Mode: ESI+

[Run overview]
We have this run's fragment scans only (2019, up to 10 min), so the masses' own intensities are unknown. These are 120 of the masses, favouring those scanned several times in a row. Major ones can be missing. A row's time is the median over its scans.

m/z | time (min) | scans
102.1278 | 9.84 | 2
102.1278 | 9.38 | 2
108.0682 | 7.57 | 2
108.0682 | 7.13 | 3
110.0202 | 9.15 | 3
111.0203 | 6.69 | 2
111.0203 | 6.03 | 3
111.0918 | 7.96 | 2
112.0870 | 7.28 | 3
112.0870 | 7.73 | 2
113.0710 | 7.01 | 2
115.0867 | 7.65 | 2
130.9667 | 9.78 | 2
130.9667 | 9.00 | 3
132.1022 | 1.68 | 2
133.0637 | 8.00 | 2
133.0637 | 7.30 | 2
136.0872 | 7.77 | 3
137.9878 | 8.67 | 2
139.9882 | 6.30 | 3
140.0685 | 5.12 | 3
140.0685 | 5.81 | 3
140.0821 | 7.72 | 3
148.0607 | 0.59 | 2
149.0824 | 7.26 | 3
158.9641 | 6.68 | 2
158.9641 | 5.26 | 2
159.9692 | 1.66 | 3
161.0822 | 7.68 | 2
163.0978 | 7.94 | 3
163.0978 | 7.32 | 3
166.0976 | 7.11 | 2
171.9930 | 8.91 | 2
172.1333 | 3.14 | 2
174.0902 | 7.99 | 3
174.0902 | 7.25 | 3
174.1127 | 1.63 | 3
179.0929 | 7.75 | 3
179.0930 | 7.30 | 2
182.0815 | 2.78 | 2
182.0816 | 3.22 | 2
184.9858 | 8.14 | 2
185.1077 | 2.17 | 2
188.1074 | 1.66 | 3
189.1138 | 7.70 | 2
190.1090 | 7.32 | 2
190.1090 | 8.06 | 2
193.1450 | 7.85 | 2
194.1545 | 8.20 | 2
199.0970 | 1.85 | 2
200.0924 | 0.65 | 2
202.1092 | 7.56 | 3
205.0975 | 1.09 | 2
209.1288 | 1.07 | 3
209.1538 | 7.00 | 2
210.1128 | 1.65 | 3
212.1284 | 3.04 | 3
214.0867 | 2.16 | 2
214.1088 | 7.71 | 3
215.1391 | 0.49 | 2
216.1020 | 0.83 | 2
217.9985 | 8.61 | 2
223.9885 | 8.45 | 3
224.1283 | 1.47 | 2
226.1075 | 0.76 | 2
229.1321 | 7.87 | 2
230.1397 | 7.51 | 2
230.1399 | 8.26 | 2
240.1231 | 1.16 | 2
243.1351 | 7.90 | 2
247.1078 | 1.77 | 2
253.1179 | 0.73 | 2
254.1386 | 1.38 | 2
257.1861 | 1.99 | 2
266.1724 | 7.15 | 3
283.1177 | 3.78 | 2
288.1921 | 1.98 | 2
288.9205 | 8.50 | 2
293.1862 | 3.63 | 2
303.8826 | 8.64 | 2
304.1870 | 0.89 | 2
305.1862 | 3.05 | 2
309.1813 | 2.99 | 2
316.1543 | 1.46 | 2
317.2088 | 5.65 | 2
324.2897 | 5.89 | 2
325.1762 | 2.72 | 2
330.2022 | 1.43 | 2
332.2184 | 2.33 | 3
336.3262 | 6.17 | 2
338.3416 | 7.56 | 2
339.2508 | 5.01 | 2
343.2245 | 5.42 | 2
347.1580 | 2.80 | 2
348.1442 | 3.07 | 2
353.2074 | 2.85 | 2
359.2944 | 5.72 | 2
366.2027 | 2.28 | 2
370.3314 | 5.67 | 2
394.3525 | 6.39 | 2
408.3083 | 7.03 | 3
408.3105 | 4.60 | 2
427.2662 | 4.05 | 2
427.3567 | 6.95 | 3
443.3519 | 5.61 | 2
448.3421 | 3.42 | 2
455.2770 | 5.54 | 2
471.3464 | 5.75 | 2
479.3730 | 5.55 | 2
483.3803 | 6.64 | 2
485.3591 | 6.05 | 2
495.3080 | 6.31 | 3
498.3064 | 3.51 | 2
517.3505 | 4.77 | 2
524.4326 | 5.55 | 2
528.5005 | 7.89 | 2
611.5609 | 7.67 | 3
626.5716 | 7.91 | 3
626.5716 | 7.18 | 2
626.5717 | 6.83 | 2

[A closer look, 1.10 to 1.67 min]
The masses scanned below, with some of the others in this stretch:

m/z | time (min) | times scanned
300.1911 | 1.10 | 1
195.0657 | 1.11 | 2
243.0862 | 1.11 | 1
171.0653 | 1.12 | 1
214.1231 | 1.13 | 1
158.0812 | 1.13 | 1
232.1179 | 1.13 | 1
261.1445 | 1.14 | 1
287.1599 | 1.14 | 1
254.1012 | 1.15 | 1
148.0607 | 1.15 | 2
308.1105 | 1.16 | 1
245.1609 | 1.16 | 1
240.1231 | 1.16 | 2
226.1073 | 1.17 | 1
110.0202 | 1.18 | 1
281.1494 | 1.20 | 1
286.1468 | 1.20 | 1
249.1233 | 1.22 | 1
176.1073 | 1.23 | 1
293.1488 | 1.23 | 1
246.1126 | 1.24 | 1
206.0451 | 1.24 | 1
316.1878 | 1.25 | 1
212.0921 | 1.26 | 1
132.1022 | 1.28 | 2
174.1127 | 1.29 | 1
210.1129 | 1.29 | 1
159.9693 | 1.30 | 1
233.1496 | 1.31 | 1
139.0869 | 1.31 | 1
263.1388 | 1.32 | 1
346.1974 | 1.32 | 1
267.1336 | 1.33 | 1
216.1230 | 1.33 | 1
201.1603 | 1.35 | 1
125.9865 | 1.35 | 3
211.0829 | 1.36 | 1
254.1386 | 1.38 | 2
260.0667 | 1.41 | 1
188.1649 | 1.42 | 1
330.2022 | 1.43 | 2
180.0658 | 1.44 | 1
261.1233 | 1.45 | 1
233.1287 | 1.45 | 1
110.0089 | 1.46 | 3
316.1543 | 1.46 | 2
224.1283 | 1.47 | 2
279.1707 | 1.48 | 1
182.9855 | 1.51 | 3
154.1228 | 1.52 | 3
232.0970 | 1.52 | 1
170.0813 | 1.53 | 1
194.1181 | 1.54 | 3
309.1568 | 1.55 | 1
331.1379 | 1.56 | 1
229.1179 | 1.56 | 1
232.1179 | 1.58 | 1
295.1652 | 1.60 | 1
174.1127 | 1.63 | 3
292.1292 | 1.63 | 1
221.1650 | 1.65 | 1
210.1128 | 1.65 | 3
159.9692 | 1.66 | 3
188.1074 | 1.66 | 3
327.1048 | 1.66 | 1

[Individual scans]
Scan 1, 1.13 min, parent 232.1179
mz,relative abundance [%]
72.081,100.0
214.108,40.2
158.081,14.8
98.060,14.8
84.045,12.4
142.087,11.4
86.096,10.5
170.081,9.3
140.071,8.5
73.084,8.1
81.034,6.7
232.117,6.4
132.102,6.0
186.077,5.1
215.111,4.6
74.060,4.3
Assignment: Likely formula C10H17NO5 ([M+H]+, ion C10H18NO5+). Likely class: Carboxylic acids and derivatives.
Peak assignments:
- 232.117 = C10H18NO5+ (precursor)
- 214.108 = C10H16NO4+
- 186.077 = C8H12NO4+
- 170.081 = C8H12NO3+
- 158.081 = C7H12NO3+
- 142.087 = C7H12NO2+
- 140.071 = C7H10NO2+
- 132.102 = C6H14NO2+
- 98.060 = C5H8NO+
- 86.096 = C5H12N+
- 84.045 = C4H6NO+
- 81.034 = C5H5O+
- 74.060 = C3H8NO+
- 72.081 = C4H10N+

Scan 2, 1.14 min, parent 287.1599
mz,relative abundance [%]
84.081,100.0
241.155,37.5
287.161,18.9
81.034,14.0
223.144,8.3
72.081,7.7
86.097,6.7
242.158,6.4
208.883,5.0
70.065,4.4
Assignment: The ion is C13H23N2O5+.
Peak assignments:
- 287.161 = C13H23N2O5+ (precursor)
- 241.155 = C12H21N2O3+
- 223.144 = C12H19N2O2+
- 86.097 = C5H12N+
- 84.081 = C5H10N+
- 81.034 = C5H5O+
- 72.081 = C4H10N+
- 70.065 = C4H8N+

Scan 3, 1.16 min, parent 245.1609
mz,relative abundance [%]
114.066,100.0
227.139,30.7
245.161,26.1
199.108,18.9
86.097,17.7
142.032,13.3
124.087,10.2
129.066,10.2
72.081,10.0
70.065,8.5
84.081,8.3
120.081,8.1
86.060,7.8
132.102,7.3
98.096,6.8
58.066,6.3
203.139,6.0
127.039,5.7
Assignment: Ion formula probably C10H21N4O3+.
Peak assignments:
- 245.161 = C10H21N4O3+ (precursor)
- 203.139 = C9H19N2O3+
- 199.108 = C9H15N2O3+
- 132.102 = C6H14NO2+
- 129.066 = C5H9N2O2+
- 127.039 = C6H7O3+
- 124.087 = C6H10N3+
- 120.081 = C8H10N+
- 114.066 = C4H8N3O+
- 98.096 = C6H12N+
- 86.097 = C5H12N+
- 86.060 = C4H8NO+
- 84.081 = C5H10N+
- 72.081 = C4H10N+
- 70.065 = C4H8N+
- 58.066 = C3H8N+

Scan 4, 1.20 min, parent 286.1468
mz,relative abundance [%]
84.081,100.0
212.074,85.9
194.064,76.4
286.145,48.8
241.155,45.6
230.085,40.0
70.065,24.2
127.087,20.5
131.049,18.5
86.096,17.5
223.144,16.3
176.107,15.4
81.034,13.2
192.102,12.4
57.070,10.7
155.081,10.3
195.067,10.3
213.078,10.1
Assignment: Likely formula C14H23NO3S ([M+H]+, ion C14H24NO3S+). This scan alone may not settle the call.
Peak assignments:
- 286.145 = C14H24NO3S+ (precursor)
- 230.085 = C10H16NO3S+
- 212.074 = C10H14NO2S+
- 192.102 = C11H14NO2+
- 176.107 = C11H14NO+
- 131.049 = C9H7O+
- 86.096 = C5H12N+
- 84.081 = C5H10N+
- 81.034 = C5H5O+
- 70.065 = C4H8N+
- 57.070 = C4H9+

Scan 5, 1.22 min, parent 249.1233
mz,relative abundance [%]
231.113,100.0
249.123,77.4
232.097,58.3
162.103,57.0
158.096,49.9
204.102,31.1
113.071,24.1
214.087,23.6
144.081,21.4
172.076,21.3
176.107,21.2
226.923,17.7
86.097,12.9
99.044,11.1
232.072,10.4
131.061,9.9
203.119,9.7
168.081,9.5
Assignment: The ion is C13H17N2O3+.
Peak assignments:
- 249.123 = C13H17N2O3+ (precursor)
- 232.097 = C13H14NO3+
- 231.113 = C13H15N2O2+
- 214.087 = C13H12NO2+
- 204.102 = C12H14NO2+
- 203.119 = C12H15N2O+
- 176.107 = C11H14NO+
- 172.076 = C11H10NO+
- 168.081 = C12H10N+
- 158.096 = C11H12N+
- 144.081 = C10H10N+
- 131.061 = C8H7N2+
- 113.071 = C5H9N2O+
- 99.044 = C5H7O2+
- 86.097 = C5H12N+

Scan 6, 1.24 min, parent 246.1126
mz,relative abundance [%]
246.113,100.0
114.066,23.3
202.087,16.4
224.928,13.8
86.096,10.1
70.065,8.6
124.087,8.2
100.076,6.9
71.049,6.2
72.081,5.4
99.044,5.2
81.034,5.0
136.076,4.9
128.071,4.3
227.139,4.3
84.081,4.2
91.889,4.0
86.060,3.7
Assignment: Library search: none. No confident formula. Small ions: 136.076 C8H10NO+, 128.071 C6H10NO2+, 124.087 C6H10N3+, 114.066 C4H8N3O+, 100.076 C5H10NO+, 99.044 C5H7O2+, 86.060 C4H8NO+, 84.081 C5H10N+, 81.034 C5H5O+, 72.081 C4H10N+, 71.049 C4H7O+, 70.065 C4H8N+. Often a marker: 136.076 (tyrosine immonium), 84.081 (lysine or pipecolate immonium), 70.065 (proline immonium); isomers are possible.

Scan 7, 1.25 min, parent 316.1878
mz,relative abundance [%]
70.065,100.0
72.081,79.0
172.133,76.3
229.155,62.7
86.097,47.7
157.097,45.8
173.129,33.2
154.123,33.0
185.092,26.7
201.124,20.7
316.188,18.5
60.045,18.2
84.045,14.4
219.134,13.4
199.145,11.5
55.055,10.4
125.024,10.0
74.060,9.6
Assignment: Likely formula C14H25N3O5 ([M+H]+, ion C14H26N3O5+).
Peak assignments:
- 316.188 = C14H26N3O5+ (precursor)
- 229.155 = C11H21N2O3+
- 219.134 = C9H19N2O4+
- 201.124 = C9H17N2O3+
- 199.145 = C10H19N2O2+
- 185.092 = C8H13N2O3+
- 173.129 = C8H17N2O2+
- 172.133 = C9H18NO2+
- 157.097 = C7H13N2O2+
- 154.123 = C9H16NO+
- 125.024 = C6H5O3+
- 86.097 = C5H12N+
- 84.045 = C4H6NO+
- 74.060 = C3H8NO+
- 72.081 = C4H10N+
- 70.065 = C4H8N+
- 60.045 = C2H6NO+
- 55.055 = C4H7+

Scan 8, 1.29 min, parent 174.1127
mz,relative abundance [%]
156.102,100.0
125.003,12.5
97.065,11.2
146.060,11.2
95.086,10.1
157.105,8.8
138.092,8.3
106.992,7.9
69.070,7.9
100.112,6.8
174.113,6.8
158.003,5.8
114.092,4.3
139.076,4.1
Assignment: The ion is C8H16NO3+.
Peak assignments:
- 174.113 = C8H16NO3+ (precursor)
- 156.102 = C8H14NO2+
- 139.076 = C8H11O2+
- 138.092 = C8H12NO+
- 114.092 = C6H12NO+
- 100.112 = C6H14N+
- 97.065 = C6H9O+
- 95.086 = C7H11+
- 69.070 = C5H9+

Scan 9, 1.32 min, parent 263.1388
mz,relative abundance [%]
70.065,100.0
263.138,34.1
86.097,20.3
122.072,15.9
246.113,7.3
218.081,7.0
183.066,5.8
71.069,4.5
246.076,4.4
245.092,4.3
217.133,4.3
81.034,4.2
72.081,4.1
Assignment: Tentatively Prolylyphenylalanine, O=C(O)C(Cc1ccccc1)NC(=O)C1CCCN1 or a related isomer (C14H18N2O3, [M+H]+). Likely class: Carboxylic acids and derivatives.
Peak assignments:
- 263.138 = C14H19N2O3+ (precursor)
- 246.113 = C14H16NO3+
- 218.081 = C12H12NO3+
- 217.133 = C13H17N2O+
- 86.097 = C5H12N+
- 81.034 = C5H5O+
- 72.081 = C4H10N+
- 70.065 = C4H8N+

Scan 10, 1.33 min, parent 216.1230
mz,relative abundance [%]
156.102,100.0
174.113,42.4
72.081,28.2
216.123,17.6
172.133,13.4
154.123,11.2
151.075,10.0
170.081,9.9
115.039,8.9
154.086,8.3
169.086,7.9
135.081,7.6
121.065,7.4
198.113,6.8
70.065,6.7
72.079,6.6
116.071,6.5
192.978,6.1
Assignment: The ion is C10H18NO4+.
Peak assignments:
- 216.123 = C10H18NO4+ (precursor)
- 198.113 = C10H16NO3+
- 174.113 = C8H16NO3+
- 172.133 = C9H18NO2+
- 170.081 = C8H12NO3+
- 169.086 = C9H13O3+
- 156.102 = C8H14NO2+
- 154.123 = C9H16NO+
- 154.086 = C8H12NO2+
- 151.075 = C9H11O2+
- 135.081 = C9H11O+
- 121.065 = C8H9O+
- 116.071 = C5H10NO2+
- 115.039 = C5H7O3+
- 72.081 = C4H10N+
- 70.065 = C4H8N+

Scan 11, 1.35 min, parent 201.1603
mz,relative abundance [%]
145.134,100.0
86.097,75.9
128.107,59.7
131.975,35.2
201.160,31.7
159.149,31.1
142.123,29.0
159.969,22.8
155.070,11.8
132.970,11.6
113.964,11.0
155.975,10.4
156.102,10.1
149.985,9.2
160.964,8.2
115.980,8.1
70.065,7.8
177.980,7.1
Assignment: Likely formula C10H20N2O2 ([M+H]+, ion C10H21N2O2+).
Peak assignments:
- 201.160 = C10H21N2O2+ (precursor)
- 159.149 = C8H19N2O+
- 156.102 = C8H14NO2+
- 145.134 = C7H17N2O+
- 142.123 = C8H16NO+
- 128.107 = C7H14NO+
- 86.097 = C5H12N+
- 70.065 = C4H8N+
Possible structures for C10H20N2O2 [M+H]+ (probability):
- CCC(=O)NCCCCCNC(C)=O (in silico) (15%)
- other (85%)

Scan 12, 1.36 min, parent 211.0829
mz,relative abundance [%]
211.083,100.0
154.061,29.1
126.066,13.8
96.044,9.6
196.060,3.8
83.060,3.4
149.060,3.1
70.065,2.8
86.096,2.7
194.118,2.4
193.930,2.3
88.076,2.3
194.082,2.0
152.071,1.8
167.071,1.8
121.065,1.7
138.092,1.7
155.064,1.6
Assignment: Likely formula C8H10N4O3 ([M+H]+, ion C8H11N4O3+). Likely class: Imidazopyrimidines.
Peak assignments:
- 211.083 = C8H11N4O3+ (precursor)
- 196.060 = C7H8N4O3+•
- 154.061 = C6H8N3O2+
- 126.066 = C5H8N3O+
- 96.044 = C5H6NO+
- 83.060 = C4H7N2+
- 70.065 = C4H8N+
Possible structures for C8H10N4O3 [M+H]+ (probability):
- 1,3,7-trimethyluric acid, Cn1c(=O)c2c(nc(O)n2C)n(C)c1=O (14%)
- 1,7,9-trimethyl-3H-purine-2,6,8-trione, Cn1c(=O)[nH]c2c(c1=O)n(C)c(=O)n2C (8%)
- 1,3,9-trimethyluric acid, Cn1c(=O)c2[nH]c(=O)n(C)c2n(C)c1=O (5%)
- other (73%)

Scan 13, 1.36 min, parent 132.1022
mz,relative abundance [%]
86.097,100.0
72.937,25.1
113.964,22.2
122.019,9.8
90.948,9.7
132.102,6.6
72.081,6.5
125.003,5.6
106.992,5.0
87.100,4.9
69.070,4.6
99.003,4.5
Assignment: The ion is C6H14NO2+. Possibly formed in the source.
Peak assignments:
- 132.102 = C6H14NO2+ (precursor)
- 86.097 = C5H12N+
- 72.081 = C4H10N+
- 69.070 = C5H9+

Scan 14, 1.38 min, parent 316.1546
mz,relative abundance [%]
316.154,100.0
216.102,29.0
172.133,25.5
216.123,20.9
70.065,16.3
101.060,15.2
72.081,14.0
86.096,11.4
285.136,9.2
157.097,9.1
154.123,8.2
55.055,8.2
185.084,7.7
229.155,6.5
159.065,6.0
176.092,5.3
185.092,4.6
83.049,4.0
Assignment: The ion is C18H22NO4+.
Peak assignments:
- 316.154 = C18H22NO4+ (precursor)
- 285.136 = C17H19NO3+•
- 216.123 = C10H18NO4+
- 216.102 = C13H14NO2+
- 185.084 = C12H11NO+•
- 176.092 = C7H14NO4+
- 159.065 = C7H11O4+
- 154.123 = C9H16NO+
- 101.060 = C5H9O2+
- 86.096 = C5H12N+
- 83.049 = C5H7O+
- 72.081 = C4H10N+
- 70.065 = C4H8N+
- 55.055 = C4H7+

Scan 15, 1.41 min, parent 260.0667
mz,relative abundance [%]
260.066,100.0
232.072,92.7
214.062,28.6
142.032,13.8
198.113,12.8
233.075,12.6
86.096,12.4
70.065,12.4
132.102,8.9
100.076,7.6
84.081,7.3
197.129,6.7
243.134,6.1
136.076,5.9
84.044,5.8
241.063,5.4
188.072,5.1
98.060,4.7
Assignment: Likely formula C12H9N3O4 ([M+H]+, ion C12H10N3O4+).
Peak assignments:
- 260.066 = C12H10N3O4+ (precursor)
- 232.072 = C11H10N3O3+
- 214.062 = C11H8N3O2+
- 84.044 = C4H6NO+

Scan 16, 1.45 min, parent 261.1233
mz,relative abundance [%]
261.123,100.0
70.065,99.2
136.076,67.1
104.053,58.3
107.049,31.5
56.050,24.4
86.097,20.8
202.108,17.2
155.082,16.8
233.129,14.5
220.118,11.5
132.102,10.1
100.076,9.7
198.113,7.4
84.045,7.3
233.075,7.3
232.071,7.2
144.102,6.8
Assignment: [M+H]+ of C14H16N2O3: cyclo(tyrosyl-prolyl), O=C1NC(Cc2ccc(O)cc2)C(=O)N2CCCC12, or an isomer much like it.
Peak assignments:
- 261.123 = C14H17N2O3+ (precursor)
- 233.129 = C13H17N2O2+
- 155.082 = C7H11N2O2+
- 136.076 = C8H10NO+
- 107.049 = C7H7O+
- 100.076 = C5H10NO+
- 86.097 = C5H12N+
- 84.045 = C4H6NO+
- 70.065 = C4H8N+
- 56.050 = C3H6N+
Possible structures for C14H16N2O3 [M+H]+ (probability):
- cyclo(tyrosyl-prolyl), O=C1NC(Cc2ccc(O)cc2)C(=O)N2CCCC12 (33%)
- other (67%)

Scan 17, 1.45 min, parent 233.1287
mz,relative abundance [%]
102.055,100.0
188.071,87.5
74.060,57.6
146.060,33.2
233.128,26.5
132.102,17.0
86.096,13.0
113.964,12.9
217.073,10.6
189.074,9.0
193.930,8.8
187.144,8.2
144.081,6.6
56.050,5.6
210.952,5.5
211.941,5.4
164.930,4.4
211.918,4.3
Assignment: The ion is C13H17N2O2+. Possibly formed in the source.
Peak assignments:
- 233.128 = C13H17N2O2+ (precursor)
- 188.071 = C11H10NO2+
- 146.060 = C9H8NO+
- 144.081 = C10H10N+
- 102.055 = C4H8NO2+
- 86.096 = C5H12N+
- 74.060 = C3H8NO+
- 56.050 = C3H6N+

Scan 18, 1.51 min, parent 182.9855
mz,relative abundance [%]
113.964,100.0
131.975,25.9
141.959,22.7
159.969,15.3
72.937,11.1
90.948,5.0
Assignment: Reads as inorganic or metal-containing ion.

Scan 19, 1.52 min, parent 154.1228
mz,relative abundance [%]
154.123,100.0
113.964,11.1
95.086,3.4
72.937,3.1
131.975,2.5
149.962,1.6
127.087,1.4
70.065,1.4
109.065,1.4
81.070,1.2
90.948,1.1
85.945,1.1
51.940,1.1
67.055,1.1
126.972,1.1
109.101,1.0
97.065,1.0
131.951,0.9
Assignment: Reads as inorganic or metal-containing ion.

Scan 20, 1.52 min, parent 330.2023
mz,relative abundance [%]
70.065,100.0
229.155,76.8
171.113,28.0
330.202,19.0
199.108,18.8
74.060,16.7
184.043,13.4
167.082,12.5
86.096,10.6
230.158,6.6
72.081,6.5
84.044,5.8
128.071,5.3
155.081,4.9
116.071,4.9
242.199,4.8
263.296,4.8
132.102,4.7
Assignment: Likely formula C15H27N3O5 ([M+H]+, ion C15H28N3O5+). Likely class: Carboxylic acids and derivatives.
Peak assignments:
- 330.202 = C15H28N3O5+ (precursor)
- 229.155 = C11H21N2O3+
- 199.108 = C9H15N2O3+
- 171.113 = C8H15N2O2+
- 167.082 = C8H11N2O2+
- 155.081 = C7H11N2O2+
- 132.102 = C6H14NO2+
- 128.071 = C6H10NO2+
- 116.071 = C5H10NO2+
- 86.096 = C5H12N+
- 84.044 = C4H6NO+
- 74.060 = C3H8NO+
- 72.081 = C4H10N+
- 70.065 = C4H8N+
Possible structures for C15H27N3O5 [M+H]+ (probability):
- Thr-Pro-Ile, CCC(C)C(NC(=O)C1CCCN1C(=O)C(N)C(C)O)C(=O)O (27%)
- Thr-Pro-Leu, CC(C)CC(NC(=O)C1CCCN1C(=O)C(N)C(C)O)C(=O)O (15%)
- other (58%)

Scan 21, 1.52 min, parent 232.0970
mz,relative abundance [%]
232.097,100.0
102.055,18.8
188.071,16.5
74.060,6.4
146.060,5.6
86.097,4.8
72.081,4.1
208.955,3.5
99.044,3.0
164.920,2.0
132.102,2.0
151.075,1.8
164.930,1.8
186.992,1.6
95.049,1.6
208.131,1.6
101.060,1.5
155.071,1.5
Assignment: The ion is C13H14NO3+. This scan alone may not settle the call.
Peak assignments:
- 232.097 = C13H14NO3+ (precursor)
- 188.071 = C11H10NO2+
- 155.071 = C8H11O3+
- 151.075 = C9H11O2+
- 146.060 = C9H8NO+
- 102.055 = C4H8NO2+
- 101.060 = C5H9O2+
- 99.044 = C5H7O2+
- 95.049 = C6H7O+
- 74.060 = C3H8NO+

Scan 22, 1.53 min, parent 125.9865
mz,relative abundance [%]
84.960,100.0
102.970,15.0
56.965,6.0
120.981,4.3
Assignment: Reads as calcium adduct ion (CaC3H4NO2+).

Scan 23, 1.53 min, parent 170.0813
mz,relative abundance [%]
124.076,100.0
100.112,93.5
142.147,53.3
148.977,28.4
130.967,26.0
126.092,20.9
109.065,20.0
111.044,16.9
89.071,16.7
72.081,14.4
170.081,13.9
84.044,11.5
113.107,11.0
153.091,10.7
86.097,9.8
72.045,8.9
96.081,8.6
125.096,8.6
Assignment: Likely formula C8H11NO3 ([M+H]+, ion C8H12NO3+). Some main peaks are unassigned, so the spectrum may be mixed.

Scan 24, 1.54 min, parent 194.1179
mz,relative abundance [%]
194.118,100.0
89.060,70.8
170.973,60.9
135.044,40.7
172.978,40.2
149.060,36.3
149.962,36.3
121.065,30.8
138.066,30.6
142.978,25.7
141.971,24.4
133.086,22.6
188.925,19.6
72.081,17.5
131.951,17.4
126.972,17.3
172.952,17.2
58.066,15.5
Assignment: The ion is C11H16NO2+. This scan alone may not settle the call.

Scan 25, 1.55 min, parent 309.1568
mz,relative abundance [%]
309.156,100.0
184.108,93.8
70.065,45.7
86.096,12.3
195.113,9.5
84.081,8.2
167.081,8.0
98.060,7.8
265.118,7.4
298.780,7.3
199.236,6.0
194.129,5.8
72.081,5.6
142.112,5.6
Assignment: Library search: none. Tentative formulas, best first: C14H21N4O4+ 0.11. Small ions: 98.060 C5H8NO+, 86.096 C5H12N+, 84.081 C5H10N+, 72.081 C4H10N+, 70.065 C4H8N+. Often a marker: 70.065 (proline immonium); isomers are possible.

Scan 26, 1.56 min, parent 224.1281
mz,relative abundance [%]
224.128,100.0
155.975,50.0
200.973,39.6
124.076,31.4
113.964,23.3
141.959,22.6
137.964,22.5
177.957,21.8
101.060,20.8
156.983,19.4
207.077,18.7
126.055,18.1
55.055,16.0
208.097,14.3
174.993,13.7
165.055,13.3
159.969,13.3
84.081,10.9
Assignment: The ion is C12H18NO3+. This scan alone may not settle the call. Some main peaks are unassigned, so the spectrum may be mixed.

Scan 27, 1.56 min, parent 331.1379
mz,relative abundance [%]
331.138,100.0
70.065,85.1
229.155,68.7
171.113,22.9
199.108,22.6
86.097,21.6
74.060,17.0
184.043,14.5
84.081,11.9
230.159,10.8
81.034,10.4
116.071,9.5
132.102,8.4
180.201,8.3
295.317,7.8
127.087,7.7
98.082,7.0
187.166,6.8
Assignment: Tentatively Cyclo-prolylglycine, O=C1NCC(=O)N2CCCC12 or a related isomer (C7H10N2O2, [2M+Na]+). This ion alone may not settle the call.
Peak assignments:
- 331.138 = C14H20N4NaO4+ (precursor)
- 229.155 = C12H20N3Na+•
- 199.108 = C9H15N2O3+
- 171.113 = C8H15N2O2+
- 132.102 = C6H14NO2+
- 127.087 = C6H11N2O+
- 116.071 = C5H10NO2+
- 86.097 = C5H12N+
- 84.081 = C5H10N+
- 81.034 = C5H5O+
- 74.060 = C3H8NO+
- 70.065 = C4H8N+

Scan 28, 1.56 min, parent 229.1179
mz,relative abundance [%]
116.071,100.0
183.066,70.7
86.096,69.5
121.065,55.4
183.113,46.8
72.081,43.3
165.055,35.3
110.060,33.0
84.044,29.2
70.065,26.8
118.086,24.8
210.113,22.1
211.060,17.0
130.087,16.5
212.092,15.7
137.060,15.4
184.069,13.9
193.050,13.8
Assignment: Likely formula C10H16N2O4 ([M+H]+, ion C10H17N2O4+).
Peak assignments:
- 212.092 = C10H14NO4+
- 183.113 = C9H15N2O2+
- 183.066 = C9H11O4+
- 165.055 = C9H9O3+
- 137.060 = C8H9O2+
- 130.087 = C6H12NO2+
- 121.065 = C8H9O+
- 118.086 = C5H12NO2+
- 116.071 = C5H10NO2+
- 110.060 = C6H8NO+
- 86.096 = C5H12N+
- 84.044 = C4H6NO+
- 72.081 = C4H10N+
- 70.065 = C4H8N+

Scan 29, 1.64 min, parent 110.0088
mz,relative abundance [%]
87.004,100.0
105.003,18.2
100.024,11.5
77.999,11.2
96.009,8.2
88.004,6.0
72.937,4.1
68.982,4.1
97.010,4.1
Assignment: Reads as magnesium adduct ion (MgC3H4NO2+).

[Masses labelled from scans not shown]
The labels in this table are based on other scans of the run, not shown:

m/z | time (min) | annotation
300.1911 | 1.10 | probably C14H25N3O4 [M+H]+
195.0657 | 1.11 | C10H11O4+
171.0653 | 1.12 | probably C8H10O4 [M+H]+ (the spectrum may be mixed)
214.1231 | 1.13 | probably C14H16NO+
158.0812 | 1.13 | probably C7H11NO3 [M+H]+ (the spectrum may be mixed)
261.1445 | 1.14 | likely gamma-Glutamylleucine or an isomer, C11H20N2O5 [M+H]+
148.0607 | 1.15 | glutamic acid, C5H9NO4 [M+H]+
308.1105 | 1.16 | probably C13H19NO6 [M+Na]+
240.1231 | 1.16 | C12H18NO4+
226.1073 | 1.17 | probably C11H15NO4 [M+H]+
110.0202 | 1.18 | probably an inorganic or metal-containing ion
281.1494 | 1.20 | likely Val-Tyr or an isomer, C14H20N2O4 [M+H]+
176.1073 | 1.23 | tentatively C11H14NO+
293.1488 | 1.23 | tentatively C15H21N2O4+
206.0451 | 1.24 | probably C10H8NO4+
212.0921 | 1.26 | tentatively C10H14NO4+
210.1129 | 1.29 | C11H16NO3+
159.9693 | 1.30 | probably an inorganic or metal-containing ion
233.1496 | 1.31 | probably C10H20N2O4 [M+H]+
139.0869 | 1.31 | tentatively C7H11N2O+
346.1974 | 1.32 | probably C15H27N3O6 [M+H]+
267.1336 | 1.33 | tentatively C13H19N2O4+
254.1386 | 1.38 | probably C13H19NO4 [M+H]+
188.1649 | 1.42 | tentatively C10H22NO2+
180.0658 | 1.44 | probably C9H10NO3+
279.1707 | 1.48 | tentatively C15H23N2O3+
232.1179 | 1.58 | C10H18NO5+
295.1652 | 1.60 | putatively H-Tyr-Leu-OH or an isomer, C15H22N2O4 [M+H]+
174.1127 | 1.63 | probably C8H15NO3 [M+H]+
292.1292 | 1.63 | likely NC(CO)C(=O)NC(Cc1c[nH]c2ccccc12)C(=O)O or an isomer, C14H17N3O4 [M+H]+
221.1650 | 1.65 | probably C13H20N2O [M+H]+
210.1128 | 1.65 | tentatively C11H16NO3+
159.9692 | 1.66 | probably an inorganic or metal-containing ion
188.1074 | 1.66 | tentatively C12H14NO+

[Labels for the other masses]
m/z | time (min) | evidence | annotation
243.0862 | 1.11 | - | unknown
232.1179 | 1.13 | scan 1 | probably C10H17NO5 [M+H]+
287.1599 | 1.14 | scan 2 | C13H23N2O5+
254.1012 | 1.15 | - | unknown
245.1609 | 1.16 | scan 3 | tentatively C10H21N4O3+
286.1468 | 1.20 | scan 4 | probably C14H23NO3S [M+H]+
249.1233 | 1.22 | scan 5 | C13H17N2O3+
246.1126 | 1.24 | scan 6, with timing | probably [M+H-NH3]+ of the molecule that gives 263.1388 (tentatively Prolylyphenylalanine or an isomer)
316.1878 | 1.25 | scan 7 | probably C14H25N3O5 [M+H]+
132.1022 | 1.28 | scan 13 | C6H14NO2+
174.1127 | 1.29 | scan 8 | C8H16NO3+
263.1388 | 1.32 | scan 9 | tentatively Prolylyphenylalanine or an isomer, C14H18N2O3 [M+H]+
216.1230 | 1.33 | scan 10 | C10H18NO4+
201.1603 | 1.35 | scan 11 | probably C10H20N2O2 [M+H]+
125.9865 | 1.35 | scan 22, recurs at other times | probably a calcium adduct ion (perhaps background, or a peak's tail)
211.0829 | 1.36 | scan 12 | probably C8H10N4O3 [M+H]+
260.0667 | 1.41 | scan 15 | probably C12H9N3O4 [M+H]+
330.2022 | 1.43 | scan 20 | probably C15H27N3O5 [M+H]+
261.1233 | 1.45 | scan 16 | cyclo(tyrosyl-prolyl) or an isomer, C14H16N2O3 [M+H]+
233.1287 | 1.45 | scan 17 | C13H17N2O2+
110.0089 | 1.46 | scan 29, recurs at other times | probably a magnesium adduct ion (perhaps background, or a peak's tail)
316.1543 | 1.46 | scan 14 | C18H22NO4+
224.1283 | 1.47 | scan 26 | probably C12H18NO3+ (the spectrum may be mixed)
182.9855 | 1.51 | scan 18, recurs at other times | probably an inorganic or metal-containing ion (perhaps background, or a peak's tail)
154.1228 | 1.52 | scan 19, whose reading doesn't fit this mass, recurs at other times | unknown (perhaps background, or a peak's tail)
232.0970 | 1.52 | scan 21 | probably C13H14NO3+
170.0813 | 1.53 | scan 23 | probably C8H11NO3 [M+H]+ (the spectrum may be mixed)
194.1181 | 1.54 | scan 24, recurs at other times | probably C11H16NO2+ (perhaps background, or a peak's tail)
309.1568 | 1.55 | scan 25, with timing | probably [2M+H]+ of the molecule that gives 331.1379 (tentatively Cyclo-prolylglycine or an isomer)
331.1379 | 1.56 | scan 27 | tentatively Cyclo-prolylglycine or an isomer, C7H10N2O2 [2M+Na]+
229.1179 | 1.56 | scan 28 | probably C10H16N2O4 [M+H]+
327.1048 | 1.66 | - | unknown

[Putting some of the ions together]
- At 1.32 min, 2 masses probably come from one molecule, tentatively Prolylyphenylalanine or an isomer (C14H18N2O3): 263.1388 [M+H]+ and 246.1126 [M+H-NH3]+.
- At 1.56 min, 2 masses probably come from one molecule, tentatively Cyclo-prolylglycine or an isomer (C7H10N2O2): 331.1379 [2M+Na]+ and 309.1568 [2M+H]+.